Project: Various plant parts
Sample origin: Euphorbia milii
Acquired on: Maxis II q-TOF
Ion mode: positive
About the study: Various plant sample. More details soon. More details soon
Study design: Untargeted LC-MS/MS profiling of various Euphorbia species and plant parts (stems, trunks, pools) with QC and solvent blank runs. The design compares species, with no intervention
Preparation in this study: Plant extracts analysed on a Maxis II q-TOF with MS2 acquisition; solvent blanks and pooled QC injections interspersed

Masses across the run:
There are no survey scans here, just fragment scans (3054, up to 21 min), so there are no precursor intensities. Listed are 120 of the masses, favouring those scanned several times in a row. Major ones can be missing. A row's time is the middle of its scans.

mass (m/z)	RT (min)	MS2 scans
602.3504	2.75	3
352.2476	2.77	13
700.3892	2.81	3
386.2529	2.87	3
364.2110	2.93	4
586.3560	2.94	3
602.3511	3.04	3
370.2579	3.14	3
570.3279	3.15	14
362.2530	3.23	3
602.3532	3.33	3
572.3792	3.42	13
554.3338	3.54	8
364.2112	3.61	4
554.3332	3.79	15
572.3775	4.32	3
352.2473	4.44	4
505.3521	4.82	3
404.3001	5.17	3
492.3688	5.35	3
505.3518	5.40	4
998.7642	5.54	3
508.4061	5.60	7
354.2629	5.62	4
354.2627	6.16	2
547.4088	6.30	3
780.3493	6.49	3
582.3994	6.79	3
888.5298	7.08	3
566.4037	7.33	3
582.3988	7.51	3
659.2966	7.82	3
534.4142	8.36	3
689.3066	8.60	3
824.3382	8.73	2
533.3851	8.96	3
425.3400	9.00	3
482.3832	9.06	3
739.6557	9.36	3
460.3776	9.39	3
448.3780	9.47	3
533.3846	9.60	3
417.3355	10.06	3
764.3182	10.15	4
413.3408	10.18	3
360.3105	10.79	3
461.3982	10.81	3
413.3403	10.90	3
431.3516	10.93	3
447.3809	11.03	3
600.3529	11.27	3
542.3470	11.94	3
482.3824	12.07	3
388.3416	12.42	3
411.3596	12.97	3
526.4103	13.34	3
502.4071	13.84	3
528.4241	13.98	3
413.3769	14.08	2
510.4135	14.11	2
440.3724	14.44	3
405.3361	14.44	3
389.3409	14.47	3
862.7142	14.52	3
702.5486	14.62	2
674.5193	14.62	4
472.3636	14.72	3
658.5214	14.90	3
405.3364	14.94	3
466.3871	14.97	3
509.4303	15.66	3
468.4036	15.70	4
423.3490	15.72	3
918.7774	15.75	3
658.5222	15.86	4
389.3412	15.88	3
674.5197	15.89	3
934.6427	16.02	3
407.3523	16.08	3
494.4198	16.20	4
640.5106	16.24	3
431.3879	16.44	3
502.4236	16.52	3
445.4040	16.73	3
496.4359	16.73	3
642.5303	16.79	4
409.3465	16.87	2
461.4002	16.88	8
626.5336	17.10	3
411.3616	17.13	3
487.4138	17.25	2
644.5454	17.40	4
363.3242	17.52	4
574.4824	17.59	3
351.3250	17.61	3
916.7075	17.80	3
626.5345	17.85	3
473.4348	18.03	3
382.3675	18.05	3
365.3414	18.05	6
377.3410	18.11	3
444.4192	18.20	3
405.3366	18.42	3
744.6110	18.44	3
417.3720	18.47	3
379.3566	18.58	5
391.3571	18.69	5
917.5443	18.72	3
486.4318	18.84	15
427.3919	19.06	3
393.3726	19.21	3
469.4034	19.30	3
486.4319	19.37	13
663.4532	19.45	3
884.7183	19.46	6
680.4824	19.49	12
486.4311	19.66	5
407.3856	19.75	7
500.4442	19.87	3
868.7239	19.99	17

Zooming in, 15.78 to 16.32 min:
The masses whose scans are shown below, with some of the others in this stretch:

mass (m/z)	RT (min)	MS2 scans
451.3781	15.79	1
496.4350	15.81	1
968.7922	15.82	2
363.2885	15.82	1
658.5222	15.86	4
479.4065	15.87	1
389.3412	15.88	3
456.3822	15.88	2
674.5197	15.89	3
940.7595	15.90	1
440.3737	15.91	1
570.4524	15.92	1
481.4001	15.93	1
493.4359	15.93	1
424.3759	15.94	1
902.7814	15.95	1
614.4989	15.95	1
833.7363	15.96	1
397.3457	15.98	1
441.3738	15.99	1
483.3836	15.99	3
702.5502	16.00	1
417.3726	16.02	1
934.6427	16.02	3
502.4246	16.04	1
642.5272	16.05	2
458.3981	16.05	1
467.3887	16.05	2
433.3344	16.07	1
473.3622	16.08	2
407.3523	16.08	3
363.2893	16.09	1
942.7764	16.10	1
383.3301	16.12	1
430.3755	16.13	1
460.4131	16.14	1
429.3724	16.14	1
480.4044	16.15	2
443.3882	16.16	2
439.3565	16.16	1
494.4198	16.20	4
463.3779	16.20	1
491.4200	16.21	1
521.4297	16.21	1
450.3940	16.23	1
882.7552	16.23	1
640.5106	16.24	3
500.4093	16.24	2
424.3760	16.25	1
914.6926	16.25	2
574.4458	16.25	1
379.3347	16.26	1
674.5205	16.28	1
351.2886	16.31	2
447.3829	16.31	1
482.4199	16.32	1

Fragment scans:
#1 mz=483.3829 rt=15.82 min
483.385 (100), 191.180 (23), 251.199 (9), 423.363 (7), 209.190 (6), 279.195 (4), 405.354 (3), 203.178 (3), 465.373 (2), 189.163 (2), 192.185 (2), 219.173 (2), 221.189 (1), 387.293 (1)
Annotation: C32H51O3+; most likely C32H50O3 as [M+H]+. No structure assigned.
Fragment ions: 189.163 C14H21+ | 191.180 C14H23+ | 203.178 C15H23+ | 209.190 C14H25O+ | 219.173 C15H23O+ | 221.189 C15H25O+ | 251.199 C16H27O2+ | 279.195 C17H27O3+ | 387.293 C25H39O3+ (C7H12 lost) | 405.354 C30H45+ (C2H6O3 lost) | 423.363 C30H47O+ (C2H4O2 lost) | 465.373 C32H49O2+ (H2O lost) | 483.385 C32H51O3+ (precursor)

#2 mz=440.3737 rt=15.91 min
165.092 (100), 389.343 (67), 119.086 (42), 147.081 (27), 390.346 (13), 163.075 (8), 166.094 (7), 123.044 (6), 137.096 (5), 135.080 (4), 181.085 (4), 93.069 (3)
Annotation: Formula candidates: C26H50NO4+, score 0.90. Top candidate: [M+H]+ of C26H49NO4. Assuming C26H50NO4+: assigned ions: 165.092 C10H13O2+, 163.075 C10H11O2+, 147.081 C10H11O+, 137.096 C9H13O+, 135.080 C9H11O+, 123.044 C7H7O2+, 119.086 C9H11+.

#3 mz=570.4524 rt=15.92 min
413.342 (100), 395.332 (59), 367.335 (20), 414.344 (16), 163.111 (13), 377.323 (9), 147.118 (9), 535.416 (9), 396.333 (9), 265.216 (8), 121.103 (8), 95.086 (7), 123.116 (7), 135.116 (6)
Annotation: Formula candidates: C36H60NO4+, score 0.54. Assuming C36H60NO4+: assigned product ions: 535.416 C36H55O3+, 413.342 C28H45O2+, 395.332 C28H43O+, 377.323 C28H41+, 367.335 C27H43+, 265.216 C17H29O2+, 163.111 C11H15O+, 147.118 C11H15+, 135.116 C10H15+, 123.116 C9H15+, 95.086 C7H11+.

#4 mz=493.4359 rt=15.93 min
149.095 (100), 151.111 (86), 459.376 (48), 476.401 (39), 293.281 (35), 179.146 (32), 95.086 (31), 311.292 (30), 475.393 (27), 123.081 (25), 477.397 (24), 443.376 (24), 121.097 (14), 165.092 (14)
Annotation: Not annotated.

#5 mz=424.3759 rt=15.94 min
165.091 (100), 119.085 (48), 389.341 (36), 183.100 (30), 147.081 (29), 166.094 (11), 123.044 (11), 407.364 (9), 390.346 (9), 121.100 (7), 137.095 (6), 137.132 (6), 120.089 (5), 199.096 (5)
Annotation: Neutral losses: H2O + NH3 to 389.341. Formula candidates: C26H50NO3+, score 0.46.

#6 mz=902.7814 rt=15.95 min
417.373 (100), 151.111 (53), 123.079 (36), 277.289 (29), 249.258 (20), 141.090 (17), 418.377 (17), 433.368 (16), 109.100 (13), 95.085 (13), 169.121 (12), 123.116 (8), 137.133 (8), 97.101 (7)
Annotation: By mass alone: 137.133 C10H17+, 97.101 C7H13+.

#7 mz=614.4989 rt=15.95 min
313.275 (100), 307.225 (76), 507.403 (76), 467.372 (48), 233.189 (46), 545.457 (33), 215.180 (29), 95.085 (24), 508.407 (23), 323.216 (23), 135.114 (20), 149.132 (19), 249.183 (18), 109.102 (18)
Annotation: The ion is C35H68NO7+.
Fragment ions: 95.085 C7H11+ | 109.102 C8H13+ | 215.180 C16H23+ | 233.189 C16H25O+ | 249.183 C16H25O2+ | 307.225 C19H31O3+ | 467.372 C28H51O5+ (C7H17NO2 lost)

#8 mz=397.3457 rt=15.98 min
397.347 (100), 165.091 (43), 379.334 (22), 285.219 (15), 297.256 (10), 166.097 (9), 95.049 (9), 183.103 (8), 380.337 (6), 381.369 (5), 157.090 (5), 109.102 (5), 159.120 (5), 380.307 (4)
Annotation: Ion formula probably C28H45O+.

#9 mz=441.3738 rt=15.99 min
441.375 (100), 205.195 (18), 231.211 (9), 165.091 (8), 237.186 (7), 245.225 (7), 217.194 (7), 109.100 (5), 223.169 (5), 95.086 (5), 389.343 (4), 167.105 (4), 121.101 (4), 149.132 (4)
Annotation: The ion is C30H49O2+. May be an in-source fragment.
Fragment ions: 95.086 C7H11+ | 109.100 C8H13+ | 165.091 C10H13O2+ | 167.105 C10H15O2+ | 205.195 C15H25+ | 217.194 C16H25+ | 223.169 C14H23O2+ | 231.211 C17H27+ | 237.186 C15H25O2+ | 245.225 C18H29+ (C12H20O2 lost) | 389.343 C26H45O2+ (C4H4 lost) | 441.375 C30H49O2+ (precursor)

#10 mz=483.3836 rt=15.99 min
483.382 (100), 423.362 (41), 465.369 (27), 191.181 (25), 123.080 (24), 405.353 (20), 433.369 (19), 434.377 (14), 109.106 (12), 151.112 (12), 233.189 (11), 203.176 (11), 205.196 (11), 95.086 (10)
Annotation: C32H51O3+; most likely C32H50O3 as [M+H]+. No structure assigned.
Fragment ions: 95.086 C7H11+ | 123.080 C8H11O+ | 151.112 C10H15O+ | 191.181 C14H23+ | 205.196 C15H25+ | 233.189 C16H25O+ | 405.353 C30H45+ (C2H6O3 lost) | 423.362 C30H47O+ (C2H4O2 lost) | 433.369 C28H49O3+ (C4H2 lost) | 465.369 C32H49O2+ (H2O lost) | 483.382 C32H51O3+ (precursor)

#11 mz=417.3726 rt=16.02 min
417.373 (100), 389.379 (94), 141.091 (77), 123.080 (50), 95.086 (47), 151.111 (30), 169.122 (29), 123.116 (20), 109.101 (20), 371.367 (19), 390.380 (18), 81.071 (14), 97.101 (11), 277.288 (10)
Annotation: Ion formula probably C28H49O2+. This scan alone may not settle the call.
Fragment ions: 81.071 C6H9+ | 95.086 C7H11+ | 97.101 C7H13+ | 109.101 C8H13+ | 123.080 C8H11O+ | 123.116 C9H15+ | 141.091 C8H13O2+ | 151.111 C10H15O+ | 169.122 C10H17O2+ | 277.288 C20H37+ (C8H12O2 lost) | 371.367 C27H47+ (CH2O2 lost) | 389.379 C27H49O+ (CO lost) | 417.373 C28H49O2+ (precursor)

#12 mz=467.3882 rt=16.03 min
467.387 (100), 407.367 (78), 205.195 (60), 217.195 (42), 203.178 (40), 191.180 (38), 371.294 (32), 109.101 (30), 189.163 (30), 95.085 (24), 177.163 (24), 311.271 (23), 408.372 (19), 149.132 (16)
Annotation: The ion is C32H51O2+.
Fragment ions: 95.085 C7H11+ | 109.101 C8H13+ | 177.163 C13H21+ | 189.163 C14H21+ | 191.180 C14H23+ | 203.178 C15H23+ | 205.195 C15H25+ | 217.195 C16H25+ | 311.271 C23H35+ (C9H16O2 lost) | 371.294 C25H39O2+ (C7H12 lost) | 407.367 C30H47+ (C2H4O2 lost) | 467.387 C32H51O2+ (precursor)

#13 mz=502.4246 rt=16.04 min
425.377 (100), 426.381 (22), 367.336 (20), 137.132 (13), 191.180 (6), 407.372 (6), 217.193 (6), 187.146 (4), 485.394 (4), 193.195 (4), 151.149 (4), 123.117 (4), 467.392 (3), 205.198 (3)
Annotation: C32H56NO3+; most likely C32H52O3 as [M+NH4]+. No structure assigned. Likely class: Prenol lipids.
Fragment ions: 137.132 C10H17+ | 187.146 C14H19+ | 191.180 C14H23+ | 193.195 C14H25+ | 217.193 C16H25+ | 367.336 C27H43+ (C5H13NO3 lost) | 425.377 C30H49O+ (C2H7NO2 lost) | 485.394 C32H53O3+ (NH3 lost)

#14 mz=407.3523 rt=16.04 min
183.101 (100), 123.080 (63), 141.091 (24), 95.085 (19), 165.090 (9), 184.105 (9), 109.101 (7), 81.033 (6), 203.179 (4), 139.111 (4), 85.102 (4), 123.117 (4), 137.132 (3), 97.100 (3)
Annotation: Formula candidates: C26H47O3+, score 0.67. Assuming C26H47O3+: peaks explained: 203.179 C15H23+, 183.101 C10H15O3+, 165.090 C10H13O2+, 141.091 C8H13O2+, 139.111 C9H15O+, 123.080 C8H11O+, 109.101 C8H13+, 95.085 C7H11+, 85.102 C6H13+, 81.033 C5H5O+.

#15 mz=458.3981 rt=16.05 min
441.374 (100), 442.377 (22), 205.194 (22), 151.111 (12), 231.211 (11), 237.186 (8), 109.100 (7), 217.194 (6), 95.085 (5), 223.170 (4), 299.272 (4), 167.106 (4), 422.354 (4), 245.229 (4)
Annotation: The ion is C30H52NO2+.
Fragment ions: 95.085 C7H11+ | 109.100 C8H13+ | 151.111 C10H15O+ | 167.106 C10H15O2+ | 205.194 C15H25+ | 217.194 C16H25+ | 223.170 C14H23O2+ | 231.211 C17H27+ | 237.186 C15H25O2+ | 299.272 C22H35+ (C8H17NO2 lost) | 441.374 C30H49O2+ (NH3 lost)

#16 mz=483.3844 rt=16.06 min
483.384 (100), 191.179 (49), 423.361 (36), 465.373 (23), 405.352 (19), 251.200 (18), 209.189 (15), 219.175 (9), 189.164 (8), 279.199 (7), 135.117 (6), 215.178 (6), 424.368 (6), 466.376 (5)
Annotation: C32H51O3+; most likely C32H50O3 as [M+H]+. No structure assigned. Likely class: Prenol lipids.
Fragment ions: 135.117 C10H15+ | 189.164 C14H21+ | 191.179 C14H23+ | 209.189 C14H25O+ | 215.178 C16H23+ | 219.175 C15H23O+ | 251.200 C16H27O2+ | 405.352 C30H45+ (C2H6O3 lost) | 423.361 C30H47O+ (C2H4O2 lost) | 465.373 C32H49O2+ (H2O lost) | 483.384 C32H51O3+ (precursor)

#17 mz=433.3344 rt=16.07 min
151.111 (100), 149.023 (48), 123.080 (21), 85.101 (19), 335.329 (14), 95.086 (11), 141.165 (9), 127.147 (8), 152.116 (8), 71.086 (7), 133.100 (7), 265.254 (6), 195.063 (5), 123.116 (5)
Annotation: C27H45O4+; most likely C27H44O4 as [M+H]+. No structure assigned. Likely class: Benzene and substituted derivatives. This scan alone may not settle the call.
Chance of each structure for C27H44O4 [M+H]+: 2-O-decyl 1-O-nonyl benzene-1,2-dicarboxylate, CCCCCCCCCCOC(=O)c1ccccc1C(=O)OCCCCCCCCC: 28% | CC(C)CCCCCCCOC(=O)c1ccccc1C(=O)OCCCCCCC(C)C: 3% | CC(CCCOC(=O)c1ccccc1C(=O)OCCC(C)CC(C)(C)C)CC(C)(C)C (in silico): 3% | other: 66%
Fragment ions: 71.086 C5H11+ | 85.101 C6H13+ | 95.086 C7H11+ | 123.080 C8H11O+ | 123.116 C9H15+ | 127.147 C9H19+ | 141.165 C10H21+ | 149.023 C8H5O3+ | 151.111 C10H15O+ | 195.063 C10H11O4+ | 265.254 C18H33O+ (C9H12O3 lost) | 335.329 C23H43O+ (C4H2O3 lost)

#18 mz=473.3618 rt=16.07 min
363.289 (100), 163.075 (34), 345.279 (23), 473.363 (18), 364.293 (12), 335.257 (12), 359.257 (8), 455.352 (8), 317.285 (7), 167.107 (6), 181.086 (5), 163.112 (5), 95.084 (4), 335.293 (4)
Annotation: C30H49O4+; most likely C30H48O4 as [M+H]+. No structure assigned.
Fragment ions: 163.075 C10H11O2+ | 163.112 C11H15O+ | 167.107 C10H15O2+ | 181.086 C10H13O3+ | 317.285 C22H37O+ (C8H12O3 lost) | 335.257 C21H35O3+ (C9H14O lost) | 345.279 C23H37O2+ (C7H12O2 lost) | 359.257 C23H35O3+ (C7H14O lost) | 363.289 C23H39O3+ (C7H10O lost) | 455.352 C30H47O3+ (H2O lost) | 473.363 C30H49O4+ (precursor)

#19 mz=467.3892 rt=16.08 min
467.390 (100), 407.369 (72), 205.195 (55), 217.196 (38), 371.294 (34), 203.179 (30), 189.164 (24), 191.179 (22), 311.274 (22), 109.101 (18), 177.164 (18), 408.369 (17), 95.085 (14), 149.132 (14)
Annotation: The ion is C32H51O2+. Likely class: Prenol lipids.
Fragment ions: 95.085 C7H11+ | 109.101 C8H13+ | 177.164 C13H21+ | 189.164 C14H21+ | 191.179 C14H23+ | 203.179 C15H23+ | 205.195 C15H25+ | 217.196 C16H25+ | 311.274 C23H35+ (C9H16O2 lost) | 371.294 C25H39O2+ (C7H12 lost) | 407.369 C30H47+ (C2H4O2 lost) | 467.390 C32H51O2+ (precursor)

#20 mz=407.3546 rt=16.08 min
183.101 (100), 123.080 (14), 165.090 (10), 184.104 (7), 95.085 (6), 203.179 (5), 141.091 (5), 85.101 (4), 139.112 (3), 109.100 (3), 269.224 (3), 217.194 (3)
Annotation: Formula candidates: C26H47O3+, score 0.52. Assuming C26H47O3+: peaks explained: 203.179 C15H23+, 183.101 C10H15O3+, 165.090 C10H13O2+, 141.091 C8H13O2+, 123.080 C8H11O+, 95.085 C7H11+, 85.101 C6H13+.

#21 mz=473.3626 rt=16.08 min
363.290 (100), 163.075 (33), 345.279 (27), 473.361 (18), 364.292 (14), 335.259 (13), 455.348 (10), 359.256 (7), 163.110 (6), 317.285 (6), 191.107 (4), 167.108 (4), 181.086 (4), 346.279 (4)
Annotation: Ion formula probably C30H49O4+.
Fragment ions: 163.075 C10H11O2+ | 163.110 C11H15O+ | 167.108 C10H15O2+ | 191.107 C12H15O2+ | 317.285 C22H37O+ (C8H12O3 lost) | 335.259 C21H35O3+ (C9H14O lost) | 345.279 C23H37O2+ (C7H12O2 lost) | 359.256 C23H35O3+ (C7H14O lost) | 363.290 C23H39O3+ (C7H10O lost) | 455.348 C30H47O3+ (H2O lost) | 473.361 C30H49O4+ (precursor)

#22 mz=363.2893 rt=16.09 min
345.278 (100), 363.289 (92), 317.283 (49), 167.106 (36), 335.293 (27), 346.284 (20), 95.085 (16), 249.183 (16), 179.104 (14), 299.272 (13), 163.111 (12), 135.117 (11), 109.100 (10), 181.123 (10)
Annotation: Ion formula probably C23H39O3+.
Fragment ions: 95.085 C7H11+ | 109.100 C8H13+ | 135.117 C10H15+ | 163.111 C11H15O+ | 167.106 C10H15O2+ (C13H24O lost) | 179.104 C11H15O2+ (C12H24O lost) | 181.123 C11H17O2+ (C12H22O lost) | 249.183 C16H25O2+ (C7H14O lost) | 299.272 C22H35+ (CH2O2 + H2O lost) | 317.283 C22H37O+ (CH2O2 lost) | 335.293 C22H39O2+ (CO lost) | 345.278 C23H37O2+ (H2O lost) | 363.289 C23H39O3+ (precursor)

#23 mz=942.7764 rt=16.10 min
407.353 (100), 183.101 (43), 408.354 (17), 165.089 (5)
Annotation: C58H104NO8+; most likely C29H50O4 as [2M+NH4]+. No structure assigned. Another ion of the same compound would help confirm this.
Fragment ions: 165.089 C10H13O2+ | 183.101 C10H15O3+ | 407.353 C26H47O3+

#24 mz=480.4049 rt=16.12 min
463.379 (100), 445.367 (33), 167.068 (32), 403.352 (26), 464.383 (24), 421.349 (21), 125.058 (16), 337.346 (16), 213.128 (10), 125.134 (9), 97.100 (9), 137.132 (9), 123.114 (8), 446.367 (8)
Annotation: The ion is C29H54NO4+.
Fragment ions: 97.100 C7H13+ | 125.058 C7H9O2+ | 125.134 C9H17+ | 137.132 C10H17+ | 167.068 C9H11O3+ | 213.128 C15H17O+ | 337.346 C23H45O+ (C6H9NO3 lost) | 403.352 C27H47O2+ (C2H7NO2 lost) | 445.367 C29H49O3+ (H2O + NH3 lost) | 463.379 C29H51O4+ (NH3 lost)

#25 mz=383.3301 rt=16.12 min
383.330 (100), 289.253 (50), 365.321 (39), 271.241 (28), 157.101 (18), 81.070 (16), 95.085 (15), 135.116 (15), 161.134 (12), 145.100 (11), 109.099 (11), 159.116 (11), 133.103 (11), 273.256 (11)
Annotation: The ion is C27H43O+.
Fragment ions: 81.070 C6H9+ | 95.085 C7H11+ | 135.116 C10H15+ | 145.100 C11H13+ | 157.101 C12H13+ | 159.116 C12H15+ | 271.241 C20H31+ (C7H12O lost) | 273.256 C20H33+ (C7H10O lost) | 289.253 C20H33O+ (C7H10 lost) | 365.321 C27H41+ (H2O lost) | 383.330 C27H43O+ (precursor)

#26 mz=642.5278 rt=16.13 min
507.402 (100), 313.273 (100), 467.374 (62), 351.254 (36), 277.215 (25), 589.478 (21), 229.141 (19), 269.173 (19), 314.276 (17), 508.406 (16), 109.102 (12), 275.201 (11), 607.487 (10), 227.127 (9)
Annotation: C37H72NO7+; most likely C37H68O7 as [M+NH4]+. No structure assigned.
Fragment ions: 109.102 C8H13+ | 227.127 C12H19O4+ | 229.141 C12H21O4+ | 269.173 C15H25O4+ | 275.201 C18H27O2+ | 277.215 C18H29O2+ | 313.273 C19H37O3+ | 351.254 C21H35O4+ | 467.374 C28H51O5+ (C9H21NO2 lost) | 589.478 C37H65O5+ (2 H2O + NH3 lost) | 607.487 C37H67O6+ (H2O + NH3 lost)

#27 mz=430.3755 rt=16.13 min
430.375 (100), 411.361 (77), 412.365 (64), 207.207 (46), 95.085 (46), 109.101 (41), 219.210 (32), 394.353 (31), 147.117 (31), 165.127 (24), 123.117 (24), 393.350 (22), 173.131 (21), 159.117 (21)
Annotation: Ion formula probably C29H49O2+. What was isolated is the M+1 isotope of that ion.

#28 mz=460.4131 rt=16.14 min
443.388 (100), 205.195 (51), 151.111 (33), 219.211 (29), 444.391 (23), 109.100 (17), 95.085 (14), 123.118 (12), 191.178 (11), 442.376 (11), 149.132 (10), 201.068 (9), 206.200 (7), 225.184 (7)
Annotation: C30H54NO2+; most likely C30H50O2 as [M+NH4]+. No structure assigned.
Fragment ions: 95.085 C7H11+ | 109.100 C8H13+ | 123.118 C9H15+ | 151.111 C10H15O+ | 191.178 C14H23+ | 205.195 C15H25+ | 219.211 C16H27+ | 225.184 C14H25O2+ | 443.388 C30H51O2+ (NH3 lost)

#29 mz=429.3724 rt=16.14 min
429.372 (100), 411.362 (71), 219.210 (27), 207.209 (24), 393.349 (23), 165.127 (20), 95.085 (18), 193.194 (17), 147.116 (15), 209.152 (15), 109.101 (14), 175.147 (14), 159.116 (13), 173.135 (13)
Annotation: The ion is C29H49O2+.
Chance of each structure for C29H48O2 [M+H]+: CC(C)CCCC(C)C1CCC2(C)C3=C(CCC12C)C1(C)CCC(C)(O)C(=O)C1CC3: 8% | CC(C)CCCC(C)C1CCC2(C)C1(C)CCC13OC21CCC1C(C)C(=O)CCC13C: 7% | CC(C)CCCC(C)C1CCC2(C)C3C(=O)CC4C(C)C(O)CCC45CC35CCC12C: 6% | CC(C)CCCC(C)C1CCC2(C)C3=C(CCC12C)C1(C)CCC(O)C(C)C1CC3=O: 5% | CC(C)CCCC(C)C1CCC2(C)C3=C(CCC12C)C1(C)CCC(O)C(C=O)C1CC3: 4% | other: 70%
Fragment ions: 95.085 C7H11+ | 109.101 C8H13+ | 147.116 C11H15+ | 159.116 C12H15+ | 165.127 C11H17O+ | 175.147 C13H19+ | 193.194 C14H25+ | 207.209 C15H27+ | 209.152 C13H21O2+ | 219.210 C16H27+ | 393.349 C29H45+ (2 H2O lost) | 411.362 C29H47O+ (H2O lost) | 429.372 C29H49O2+ (precursor)

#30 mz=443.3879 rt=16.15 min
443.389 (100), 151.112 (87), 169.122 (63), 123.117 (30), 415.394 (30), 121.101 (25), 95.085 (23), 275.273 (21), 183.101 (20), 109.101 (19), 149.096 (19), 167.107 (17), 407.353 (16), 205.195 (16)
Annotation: Comes out with scan 28, and the two masses fit one molecule, C30H50O2, as [M+NH4]+ there and [M+H]+ here. The ion is then C30H51O2+.
Fragment ions: 95.085 C7H11+ | 109.101 C8H13+ | 123.117 C9H15+ | 149.096 C10H13O+ | 151.112 C10H15O+ | 167.107 C10H15O2+ | 169.122 C10H17O2+ | 205.195 C15H25+ | 275.273 C20H35+ (C10H16O2 lost) | 415.394 C29H51O+ (CO lost) | 443.389 C30H51O2+ (precursor)

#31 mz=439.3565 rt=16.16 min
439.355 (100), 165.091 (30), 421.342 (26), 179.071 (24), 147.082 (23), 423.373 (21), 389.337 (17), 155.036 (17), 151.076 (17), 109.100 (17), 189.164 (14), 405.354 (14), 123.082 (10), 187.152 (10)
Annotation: Ion formula probably C30H47O2+.
Fragment ions: 109.100 C8H13+ | 123.082 C8H11O+ | 151.076 C9H11O2+ | 165.091 C10H13O2+ | 189.164 C14H21+ | 389.337 C26H45O2+ (C4H2 lost) | 421.342 C30H45O+ (H2O lost) | 439.355 C30H47O2+ (precursor)

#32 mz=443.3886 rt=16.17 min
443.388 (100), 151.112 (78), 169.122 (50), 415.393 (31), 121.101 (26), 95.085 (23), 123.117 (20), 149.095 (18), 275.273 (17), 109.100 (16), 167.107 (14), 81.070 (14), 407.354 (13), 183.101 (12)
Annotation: Appears at about the same time as scan 28, and the two masses fit one molecule, C30H50O2, as [M+NH4]+ there and [M+H]+ here. So this ion is probably C30H51O2+.
Fragment ions: 81.070 C6H9+ | 95.085 C7H11+ | 109.100 C8H13+ | 123.117 C9H15+ | 149.095 C10H13O+ | 151.112 C10H15O+ | 167.107 C10H15O2+ | 169.122 C10H17O2+ | 275.273 C20H35+ (C10H16O2 lost) | 415.393 C29H51O+ (CO lost) | 443.388 C30H51O2+ (precursor)

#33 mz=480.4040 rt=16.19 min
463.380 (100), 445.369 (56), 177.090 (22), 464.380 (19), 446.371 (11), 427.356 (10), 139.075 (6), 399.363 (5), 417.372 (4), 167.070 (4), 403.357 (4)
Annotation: The ion is C29H54NO4+.
Fragment ions: 139.075 C8H11O2+ | 167.070 C9H11O3+ | 177.090 C11H13O2+ | 399.363 C28H47O+ | 417.372 C28H49O2+ (CH5NO2 lost) | 427.356 C29H47O2+ (2 H2O + NH3 lost) | 445.369 C29H49O3+ (H2O + NH3 lost) | 463.380 C29H51O4+ (NH3 lost)

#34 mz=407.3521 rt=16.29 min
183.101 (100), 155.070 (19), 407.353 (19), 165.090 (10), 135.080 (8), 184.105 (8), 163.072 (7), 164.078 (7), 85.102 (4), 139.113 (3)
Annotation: Formula candidates: C26H47O3+, score 0.79. Assuming C26H47O3+: assigned product ions: 183.101 C10H15O3+, 165.090 C10H13O2+, 155.070 C8H11O3+, 135.080 C9H11O+, 85.102 C6H13+.

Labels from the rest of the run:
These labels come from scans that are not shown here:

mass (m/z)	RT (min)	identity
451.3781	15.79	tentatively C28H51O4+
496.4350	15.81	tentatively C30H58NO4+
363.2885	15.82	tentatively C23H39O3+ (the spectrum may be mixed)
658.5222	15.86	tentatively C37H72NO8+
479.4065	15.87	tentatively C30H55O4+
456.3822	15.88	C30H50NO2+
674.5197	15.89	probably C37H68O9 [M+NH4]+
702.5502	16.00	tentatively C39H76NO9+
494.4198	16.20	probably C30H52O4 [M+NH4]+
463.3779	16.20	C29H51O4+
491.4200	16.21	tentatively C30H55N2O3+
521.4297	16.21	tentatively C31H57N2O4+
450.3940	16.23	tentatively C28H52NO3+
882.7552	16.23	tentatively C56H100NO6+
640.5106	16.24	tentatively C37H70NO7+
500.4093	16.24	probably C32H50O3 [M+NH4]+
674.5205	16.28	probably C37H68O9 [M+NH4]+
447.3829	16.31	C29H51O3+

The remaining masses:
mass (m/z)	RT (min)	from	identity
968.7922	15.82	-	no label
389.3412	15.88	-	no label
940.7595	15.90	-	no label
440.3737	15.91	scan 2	no label
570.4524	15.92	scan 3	no label
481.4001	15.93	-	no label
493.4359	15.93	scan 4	no label
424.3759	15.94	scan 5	no label
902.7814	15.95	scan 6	no label
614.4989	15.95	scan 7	C35H68NO7+
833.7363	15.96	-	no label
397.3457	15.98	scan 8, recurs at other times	tentatively C28H45O+ (perhaps background, or a peak's tail)
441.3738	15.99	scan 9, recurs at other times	C30H49O2+ (perhaps background, or a peak's tail)
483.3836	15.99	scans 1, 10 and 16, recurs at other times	probably C32H50O3 [M+H]+ (perhaps background, or a peak's tail)
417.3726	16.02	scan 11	tentatively C28H49O2+
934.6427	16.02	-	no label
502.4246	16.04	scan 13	probably C32H52O3 [M+NH4]+
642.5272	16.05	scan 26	probably C37H68O7 [M+NH4]+
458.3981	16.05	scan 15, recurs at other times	C30H52NO2+ (perhaps background, or a peak's tail)
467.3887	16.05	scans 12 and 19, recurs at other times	C32H51O2+ (perhaps background, or a peak's tail)
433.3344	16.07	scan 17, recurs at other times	probably C27H44O4 [M+H]+ (perhaps background, or a peak's tail)
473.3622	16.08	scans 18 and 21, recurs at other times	probably C30H48O4 [M+H]+ (perhaps background, or a peak's tail)
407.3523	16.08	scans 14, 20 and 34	no label
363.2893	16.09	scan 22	tentatively C23H39O3+
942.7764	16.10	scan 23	probably C29H50O4 [2M+NH4]+
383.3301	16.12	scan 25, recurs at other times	C27H43O+ (perhaps background, or a peak's tail)
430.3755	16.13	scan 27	perhaps an isotope peak of C29H49O2+
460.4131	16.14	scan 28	probably C30H50O2 [M+NH4]+
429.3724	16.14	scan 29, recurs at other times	C29H49O2+ (perhaps background, or a peak's tail)
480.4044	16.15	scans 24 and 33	C29H54NO4+
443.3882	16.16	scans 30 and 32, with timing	probably [M+H]+ of the molecule that gives 460.4131 (C30H50O2)
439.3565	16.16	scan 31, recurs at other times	tentatively C30H47O2+ (perhaps background, or a peak's tail)
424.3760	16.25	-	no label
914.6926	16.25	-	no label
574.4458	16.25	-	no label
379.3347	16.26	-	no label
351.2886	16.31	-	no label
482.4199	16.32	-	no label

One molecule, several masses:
- At 16.14 min, 2 masses probably come from one molecule, C30H50O2: 460.4131 [M+NH4]+ and 443.3882 [M+H]+.